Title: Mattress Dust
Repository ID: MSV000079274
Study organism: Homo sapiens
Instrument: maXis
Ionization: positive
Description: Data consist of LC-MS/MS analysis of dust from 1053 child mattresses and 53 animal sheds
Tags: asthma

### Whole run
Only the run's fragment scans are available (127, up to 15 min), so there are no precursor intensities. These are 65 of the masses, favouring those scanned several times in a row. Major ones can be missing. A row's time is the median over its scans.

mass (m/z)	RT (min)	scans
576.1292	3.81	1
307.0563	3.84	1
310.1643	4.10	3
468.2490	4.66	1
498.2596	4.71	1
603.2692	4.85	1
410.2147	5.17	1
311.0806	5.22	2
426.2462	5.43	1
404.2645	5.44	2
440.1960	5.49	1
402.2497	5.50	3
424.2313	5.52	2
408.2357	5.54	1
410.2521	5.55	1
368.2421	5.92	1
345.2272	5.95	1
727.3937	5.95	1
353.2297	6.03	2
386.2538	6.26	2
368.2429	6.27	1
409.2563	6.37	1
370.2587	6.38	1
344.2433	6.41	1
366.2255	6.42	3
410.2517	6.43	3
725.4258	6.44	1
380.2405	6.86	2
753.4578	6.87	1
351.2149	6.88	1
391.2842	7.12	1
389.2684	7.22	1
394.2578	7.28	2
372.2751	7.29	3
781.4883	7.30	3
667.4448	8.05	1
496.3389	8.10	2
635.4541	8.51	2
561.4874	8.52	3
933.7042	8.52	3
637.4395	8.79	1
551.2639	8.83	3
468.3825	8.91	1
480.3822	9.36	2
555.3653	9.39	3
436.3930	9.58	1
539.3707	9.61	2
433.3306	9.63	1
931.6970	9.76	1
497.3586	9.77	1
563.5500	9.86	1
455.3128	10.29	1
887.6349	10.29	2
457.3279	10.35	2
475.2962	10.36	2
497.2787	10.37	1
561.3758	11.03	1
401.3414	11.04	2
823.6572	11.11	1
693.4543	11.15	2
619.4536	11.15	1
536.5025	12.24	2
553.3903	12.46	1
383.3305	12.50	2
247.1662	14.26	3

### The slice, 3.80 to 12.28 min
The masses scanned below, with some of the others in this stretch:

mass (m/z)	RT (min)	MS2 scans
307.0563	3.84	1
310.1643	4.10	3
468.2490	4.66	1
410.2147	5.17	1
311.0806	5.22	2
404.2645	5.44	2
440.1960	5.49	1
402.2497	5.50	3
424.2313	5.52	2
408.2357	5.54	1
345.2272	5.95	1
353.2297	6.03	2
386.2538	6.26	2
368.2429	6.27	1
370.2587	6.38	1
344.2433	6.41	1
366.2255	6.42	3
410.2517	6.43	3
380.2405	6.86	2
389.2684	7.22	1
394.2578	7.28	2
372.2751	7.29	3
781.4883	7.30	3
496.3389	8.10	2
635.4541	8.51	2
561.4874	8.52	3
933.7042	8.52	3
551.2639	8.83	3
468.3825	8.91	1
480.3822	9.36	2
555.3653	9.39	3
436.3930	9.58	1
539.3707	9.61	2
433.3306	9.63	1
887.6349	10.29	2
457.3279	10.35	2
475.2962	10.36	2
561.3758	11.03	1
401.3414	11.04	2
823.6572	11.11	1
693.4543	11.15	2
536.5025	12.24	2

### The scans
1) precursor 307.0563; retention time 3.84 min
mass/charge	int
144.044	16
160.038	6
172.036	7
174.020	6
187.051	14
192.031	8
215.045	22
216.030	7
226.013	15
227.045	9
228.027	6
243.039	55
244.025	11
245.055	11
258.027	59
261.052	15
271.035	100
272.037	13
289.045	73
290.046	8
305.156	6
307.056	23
Ion C13H11N2O7+, likely [M+H]+ of C13H10N2O7; structure open. Estimated probability 0.76.
Peak formulas, by exact mass:
144.044 C9H6NO+
160.038 C9H6NO2+
187.051 C10H7N2O2+
215.045 C11H7N2O3+ (C2H4O4 lost)
216.030 C11H6NO4+ (C2H5NO3 lost)
227.045 C12H7N2O3+ (CH4O4 lost)
243.039 C12H7N2O4+ (CH2O2 + H2O lost)
245.055 C12H9N2O4+ (CH2O3 lost)
261.052 C12H9N2O5+ (CH2O2 lost)
271.035 C13H7N2O5+ (2 H2O lost)
289.045 C13H9N2O6+ (H2O lost)
307.056 C13H11N2O7+ precursor
Structure candidates for C13H10N2O7 [M+H]+, most likely first:
Nc1[nH]c(=O)c(C(=O)O)c(-c2ccc(O)c(O)c2)c1C(=O)O, p=0.08
Nc1[nH]c(=O)c(C(=O)O)c(-c2cccc(O)c2O)c1C(=O)O, p=0.07
O=C1C=C(O)c2c(cnc3c2NC(C(=O)O)C(O)C3O)C1=O (in silico), p=0.04
not listed, p=0.81

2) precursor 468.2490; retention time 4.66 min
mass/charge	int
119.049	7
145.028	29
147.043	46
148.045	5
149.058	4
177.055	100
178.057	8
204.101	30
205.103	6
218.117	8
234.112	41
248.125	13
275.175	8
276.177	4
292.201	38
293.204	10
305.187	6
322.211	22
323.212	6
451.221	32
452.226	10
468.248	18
Ion formula C26H34N3O5+; adduct and structure open. Estimated probability 1.00.
Peak formulas, by exact mass:
119.049 C8H7O+
145.028 C9H5O2+
147.043 C9H7O2+
177.055 C10H9O3+
204.101 C12H14NO2+
218.117 C13H16NO2+
234.112 C13H16NO3+
292.201 C16H26N3O2+
322.211 C17H28N3O3+
451.221 C26H31N2O5+ (NH3 lost)
468.248 C26H34N3O5+ precursor

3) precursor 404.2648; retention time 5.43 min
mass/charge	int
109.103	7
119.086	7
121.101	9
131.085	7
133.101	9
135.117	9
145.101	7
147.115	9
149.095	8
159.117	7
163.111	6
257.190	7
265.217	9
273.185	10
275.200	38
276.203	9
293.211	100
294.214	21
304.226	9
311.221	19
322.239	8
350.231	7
Tentative composition C20H38NO7+. Estimated probability 0.87.
Peak formulas, by exact mass:
109.103 C8H13+
119.086 C9H11+
121.101 C9H13+
131.085 C10H11+
133.101 C10H13+
135.117 C10H15+
145.101 C11H13+
147.115 C11H15+
149.095 C10H13O+
159.117 C12H15+
163.111 C11H15O+
257.190 C18H25O+
265.217 C17H29O2+
273.185 C18H25O2+
275.200 C18H27O2+
293.211 C18H29O3+
304.226 C19H30NO2+
311.221 C18H31O4+ (C2H7NO3 lost)
322.239 C19H32NO3+
350.231 C20H32NO4+ (3 H2O lost)

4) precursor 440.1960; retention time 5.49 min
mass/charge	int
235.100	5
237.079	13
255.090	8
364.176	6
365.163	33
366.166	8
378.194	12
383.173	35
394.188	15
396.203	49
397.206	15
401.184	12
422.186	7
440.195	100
Tentative formulas, best first: C27H26N3O3+, score 0.51; C18H34NO9S+, score 0.32. If right, neutral C27H25N3O3, [M+H]+. Assuming C27H26N3O3+: fragments: 422.186 C27H24N3O2+, 401.184 C25H25N2O3+, 396.203 C26H26N3O+, 394.188 C26H24N3O+, 383.173 C25H23N2O2+, 378.194 C26H24N3+, 365.163 C25H21N2O+, 255.090 C18H11N2+. Neutral losses: H2O to 422.186, CO2 to 396.203, CH2O2 to 394.188, C2H5NO2 to 365.163.

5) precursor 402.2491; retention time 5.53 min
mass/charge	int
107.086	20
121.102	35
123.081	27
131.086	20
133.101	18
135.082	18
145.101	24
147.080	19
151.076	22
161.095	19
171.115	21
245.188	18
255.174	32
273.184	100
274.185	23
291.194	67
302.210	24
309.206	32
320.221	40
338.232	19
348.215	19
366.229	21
Ion C20H36NO7+, likely [M+H]+ of C20H35NO7; structure open. Estimated probability 0.91. Likely class: Carboxylic acids and derivatives.
Peak formulas, by exact mass:
107.086 C8H11+
121.102 C9H13+
123.081 C8H11O+
131.086 C10H11+
133.101 C10H13+
135.082 C9H11O+
145.101 C11H13+
147.080 C10H11O+
151.076 C9H11O2+
161.095 C11H13O+
171.115 C13H15+
245.188 C17H25O+
255.174 C18H23O+
273.184 C18H25O2+
291.194 C18H27O3+
302.210 C19H28NO2+
309.206 C18H29O4+ (C2H7NO3 lost)
320.221 C19H30NO3+
338.232 C19H32NO4+ (CH2O2 + H2O lost)
348.215 C20H30NO4+ (3 H2O lost)
366.229 C20H32NO5+ (2 H2O lost)
Structure candidates for C20H35NO7 [M+H]+, most likely first:
CCC(O)C=CC1OC(C(O)CCCCCCCC(=O)NCC(=O)O)CC1O (in silico), p=0.08
CCC(O)C=CC(O)C1CC(O)C(CCCCCCCC(=O)NCC(=O)O)O1 (in silico), p=0.03
not listed, p=0.89

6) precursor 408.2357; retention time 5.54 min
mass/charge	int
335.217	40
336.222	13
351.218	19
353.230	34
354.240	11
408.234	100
Ion C20H35NNaO6+, likely [M+Na]+ of C20H35NO6; structure open. This ion alone may not settle the call. Estimated probability 0.74.
Peak formulas, by exact mass:
335.217 C18H32NaO4+ (C2H3NO2 lost)
351.218 C20H31O5+
408.234 C20H35NNaO6+ precursor

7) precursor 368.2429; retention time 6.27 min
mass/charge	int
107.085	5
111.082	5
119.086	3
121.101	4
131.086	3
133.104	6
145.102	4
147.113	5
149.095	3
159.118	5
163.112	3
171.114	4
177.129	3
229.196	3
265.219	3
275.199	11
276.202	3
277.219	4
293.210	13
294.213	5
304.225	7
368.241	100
Ion formula C20H34NO5+; adduct and structure open. Estimated probability 0.92.
Peak formulas, by exact mass:
107.085 C8H11+
119.086 C9H11+
121.101 C9H13+
131.086 C10H11+
145.102 C11H13+
149.095 C10H13O+
159.118 C12H15+
163.112 C11H15O+
177.129 C12H17O+
229.196 C17H25+
275.199 C18H27O2+ (C2H7NO3 lost)
277.219 C18H29O2+ (C2H5NO3 lost)
293.210 C18H29O3+ (C2H5NO2 lost)
304.225 C19H30NO2+ (CH2O2 + H2O lost)
368.241 C20H34NO5+ precursor

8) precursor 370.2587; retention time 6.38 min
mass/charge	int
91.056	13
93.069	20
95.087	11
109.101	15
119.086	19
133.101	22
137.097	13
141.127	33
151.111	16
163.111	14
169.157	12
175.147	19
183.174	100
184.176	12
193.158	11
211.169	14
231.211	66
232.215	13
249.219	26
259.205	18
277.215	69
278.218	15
Tentative composition C20H36NO5+. Estimated probability 0.87. Likely class: Carboxylic acids and derivatives.
Peak formulas, by exact mass:
91.056 C7H7+
93.069 C7H9+
95.087 C7H11+
109.101 C8H13+
119.086 C9H11+
133.101 C10H13+
137.097 C9H13O+
141.127 C9H17O+
151.111 C10H15O+
163.111 C11H15O+
169.157 C11H21O+
175.147 C13H19+
183.174 C12H23O+
193.158 C13H21O+
211.169 C13H23O2+
231.211 C17H27+
249.219 C17H29O+
259.205 C18H27O+
277.215 C18H29O2+ (C2H7NO3 lost)

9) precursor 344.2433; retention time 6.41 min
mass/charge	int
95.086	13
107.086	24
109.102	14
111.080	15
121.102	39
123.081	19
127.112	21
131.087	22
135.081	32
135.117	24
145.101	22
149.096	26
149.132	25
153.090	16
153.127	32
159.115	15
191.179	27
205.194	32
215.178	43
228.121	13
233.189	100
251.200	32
Tentative composition C18H34NO5+. Estimated probability 0.80.
Peak formulas, by exact mass:
95.086 C7H11+
107.086 C8H11+
109.102 C8H13+
111.080 C7H11O+
121.102 C9H13+
123.081 C8H11O+
127.112 C8H15O+
131.087 C10H11+
135.081 C9H11O+
135.117 C10H15+
145.101 C11H13+
149.096 C10H13O+
149.132 C11H17+
153.090 C9H13O2+
153.127 C10H17O+
159.115 C12H15+
191.179 C14H23+
205.194 C15H25+
215.178 C16H23+
228.121 C11H18NO4+
233.189 C16H25O+
251.200 C16H27O2+ (C2H7NO3 lost)

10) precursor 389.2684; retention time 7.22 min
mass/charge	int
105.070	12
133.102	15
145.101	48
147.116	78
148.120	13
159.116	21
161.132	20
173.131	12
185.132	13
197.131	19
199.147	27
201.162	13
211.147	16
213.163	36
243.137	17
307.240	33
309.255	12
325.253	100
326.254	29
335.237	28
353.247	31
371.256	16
Ion formula C24H37O4+; adduct and structure open. Estimated probability 1.00. Likely class: Steroids and steroid derivatives.
Peak formulas, by exact mass:
105.070 C8H9+
133.102 C10H13+
145.101 C11H13+
147.116 C11H15+
159.116 C12H15+
161.132 C12H17+
173.131 C13H17+
185.132 C14H17+
197.131 C15H17+
199.147 C15H19+
201.162 C15H21+
211.147 C16H19+
213.163 C16H21+
243.137 C16H19O2+
307.240 C23H31+
309.255 C23H33+ (CH4O4 lost)
325.253 C23H33O+ (CH2O2 + H2O lost)
335.237 C24H31O+ (3 H2O lost)
353.247 C24H33O2+ (2 H2O lost)
371.256 C24H35O3+ (H2O lost)

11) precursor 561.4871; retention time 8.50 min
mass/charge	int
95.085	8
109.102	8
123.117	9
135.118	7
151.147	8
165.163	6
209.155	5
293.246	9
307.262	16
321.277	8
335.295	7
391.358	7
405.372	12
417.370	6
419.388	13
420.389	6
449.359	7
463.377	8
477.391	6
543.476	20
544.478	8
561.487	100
Ion formula C36H65O4+; adduct and structure open. Estimated probability 0.99. Likely class: Fatty Acyls.
Peak formulas, by exact mass:
95.085 C7H11+
109.102 C8H13+
123.117 C9H15+
135.118 C10H15+
151.147 C11H19+
165.163 C12H21+
209.155 C13H21O2+
293.246 C19H33O2+
307.262 C20H35O2+
321.277 C21H37O2+
335.295 C22H39O2+
391.358 C26H47O2+
405.372 C27H49O2+
417.370 C28H49O2+
419.388 C28H51O2+
449.359 C28H49O4+
463.377 C29H51O4+ (C7H14 lost)
477.391 C30H53O4+ (C6H12 lost)
543.476 C36H63O3+ (H2O lost)
561.487 C36H65O4+ precursor

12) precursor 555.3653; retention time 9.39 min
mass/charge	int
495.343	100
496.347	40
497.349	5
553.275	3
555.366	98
Ion C32H52NaO6+, likely [M+Na]+ of C32H52O6; structure open. Estimated probability 0.99.
Peak formulas, by exact mass:
495.343 C30H48NaO4+ (C2H4O2 lost)
555.366 C32H52NaO6+ precursor

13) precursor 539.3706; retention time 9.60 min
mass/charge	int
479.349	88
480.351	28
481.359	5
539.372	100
Ion C32H52NaO5+, likely [M+Na]+ of C32H52O5; structure open. Estimated probability 0.99.
Peak formulas, by exact mass:
479.349 C30H48NaO3+ (C2H4O2 lost)
481.359 C30H50NaO3+ (C2H2O2 lost)
539.372 C32H52NaO5+ precursor

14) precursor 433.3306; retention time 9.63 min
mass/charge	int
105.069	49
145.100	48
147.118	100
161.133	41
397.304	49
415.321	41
Tentative composition C27H45O4+. Estimated probability 0.85. Likely class: Steroids and steroid derivatives.
Peak formulas, by exact mass:
105.069 C8H9+
145.100 C11H13+
161.133 C12H17+
415.321 C27H43O3+ (H2O lost)

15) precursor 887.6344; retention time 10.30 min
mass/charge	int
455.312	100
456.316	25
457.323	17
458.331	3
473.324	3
Ion formula C54H88NaO8+; adduct and structure open. Estimated probability 0.91.
Peak formulas, by exact mass:
457.323 C27H46NaO4+

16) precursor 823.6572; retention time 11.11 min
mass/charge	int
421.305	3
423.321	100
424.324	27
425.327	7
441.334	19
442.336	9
Ion formula C54H88NaO4+; adduct and structure open. Estimated probability 0.94. Likely class: Steroids and steroid derivatives.

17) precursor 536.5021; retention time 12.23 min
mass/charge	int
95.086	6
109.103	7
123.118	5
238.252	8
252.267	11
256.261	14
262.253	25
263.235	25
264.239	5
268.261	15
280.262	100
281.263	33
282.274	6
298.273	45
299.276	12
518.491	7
Ion C34H66NO3+, likely [M+H]+ of C34H65NO3; structure open. Estimated probability 0.95.
Peak formulas, by exact mass:
95.086 C7H11+
123.118 C9H15+
238.252 C16H32N+
252.267 C17H34N+
256.261 C16H34NO+
262.253 C18H32N+
263.235 C18H31O+
268.261 C17H34NO+
280.262 C18H34NO+
298.273 C18H36NO2+
518.491 C34H64NO2+ (H2O lost)

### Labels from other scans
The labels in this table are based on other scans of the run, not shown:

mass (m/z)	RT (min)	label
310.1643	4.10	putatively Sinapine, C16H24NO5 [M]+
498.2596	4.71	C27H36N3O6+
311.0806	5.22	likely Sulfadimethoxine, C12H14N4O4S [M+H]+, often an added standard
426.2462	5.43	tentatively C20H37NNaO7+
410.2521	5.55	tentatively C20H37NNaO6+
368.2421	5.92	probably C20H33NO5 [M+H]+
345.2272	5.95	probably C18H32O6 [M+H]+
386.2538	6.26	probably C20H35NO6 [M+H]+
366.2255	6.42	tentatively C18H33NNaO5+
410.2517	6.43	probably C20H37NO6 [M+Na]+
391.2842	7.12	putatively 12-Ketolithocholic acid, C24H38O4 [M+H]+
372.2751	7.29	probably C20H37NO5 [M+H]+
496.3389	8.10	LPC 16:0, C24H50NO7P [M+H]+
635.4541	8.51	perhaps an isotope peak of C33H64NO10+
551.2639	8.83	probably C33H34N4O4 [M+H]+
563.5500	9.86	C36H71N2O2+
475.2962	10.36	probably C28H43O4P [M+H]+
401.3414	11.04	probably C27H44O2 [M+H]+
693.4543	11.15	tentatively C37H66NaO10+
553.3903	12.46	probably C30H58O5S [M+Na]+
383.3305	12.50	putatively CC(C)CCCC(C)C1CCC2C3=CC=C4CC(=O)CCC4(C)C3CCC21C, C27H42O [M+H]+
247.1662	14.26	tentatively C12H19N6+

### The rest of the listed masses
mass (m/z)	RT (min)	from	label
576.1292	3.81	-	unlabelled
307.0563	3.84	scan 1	probably C13H10N2O7 [M+H]+
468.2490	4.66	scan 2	C26H34N3O5+
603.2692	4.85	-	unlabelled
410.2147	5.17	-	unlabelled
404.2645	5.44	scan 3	tentatively C20H38NO7+
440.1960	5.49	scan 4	unlabelled
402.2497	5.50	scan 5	probably C20H35NO7 [M+H]+
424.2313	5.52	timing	probably [M+Na]+ of the molecule that gives 402.2497 (C20H35NO7)
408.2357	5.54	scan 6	probably C20H35NO6 [M+Na]+
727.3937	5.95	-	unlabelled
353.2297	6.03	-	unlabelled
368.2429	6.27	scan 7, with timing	probably [M+H-H2O]+ of the molecule that gives 386.2538 (C20H35NO6)
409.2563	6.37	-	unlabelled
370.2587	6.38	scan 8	tentatively C20H36NO5+
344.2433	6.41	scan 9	tentatively C18H34NO5+
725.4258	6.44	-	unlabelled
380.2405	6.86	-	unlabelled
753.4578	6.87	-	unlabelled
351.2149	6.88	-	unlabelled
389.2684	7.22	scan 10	C24H37O4+
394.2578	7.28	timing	probably [M+Na]+ of the molecule that gives 372.2751 (C20H37NO5)
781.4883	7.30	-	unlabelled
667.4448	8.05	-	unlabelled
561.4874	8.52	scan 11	C36H65O4+
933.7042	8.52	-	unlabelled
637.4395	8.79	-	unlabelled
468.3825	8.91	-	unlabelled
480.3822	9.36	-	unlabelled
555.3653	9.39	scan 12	probably C32H52O6 [M+Na]+
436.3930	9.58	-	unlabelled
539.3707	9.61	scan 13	probably C32H52O5 [M+Na]+
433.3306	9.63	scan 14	tentatively C27H45O4+
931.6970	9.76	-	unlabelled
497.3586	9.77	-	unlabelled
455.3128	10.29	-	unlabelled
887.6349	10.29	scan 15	C54H88NaO8+
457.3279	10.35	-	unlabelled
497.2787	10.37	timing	probably [M+Na]+ of the molecule that gives 475.2962 (C28H43O4P)
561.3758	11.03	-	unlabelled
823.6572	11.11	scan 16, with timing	probably [2M+Na]+ of the molecule that gives 401.3414 (C27H44O2)
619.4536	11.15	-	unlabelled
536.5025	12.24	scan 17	probably C34H65NO3 [M+H]+

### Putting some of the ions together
- At 5.50 min, 2 masses probably come from one molecule, C20H35NO7: 402.2497 [M+H]+ and 424.2313 [M+Na]+.
- At 6.26 min, 2 masses probably come from one molecule, C20H35NO6: 386.2538 [M+H]+ and 368.2429 [M+H-H2O]+.
- At 7.29 min, 2 masses probably come from one molecule, C20H37NO5: 372.2751 [M+H]+ and 394.2578 [M+Na]+.
- At 10.36 min, 2 masses probably come from one molecule, C28H43O4P: 475.2962 [M+H]+ and 497.2787 [M+Na]+.
- At 11.04 min, 2 masses probably come from one molecule, C27H44O2: 401.3414 [M+H]+ and 823.6572 [2M+Na]+.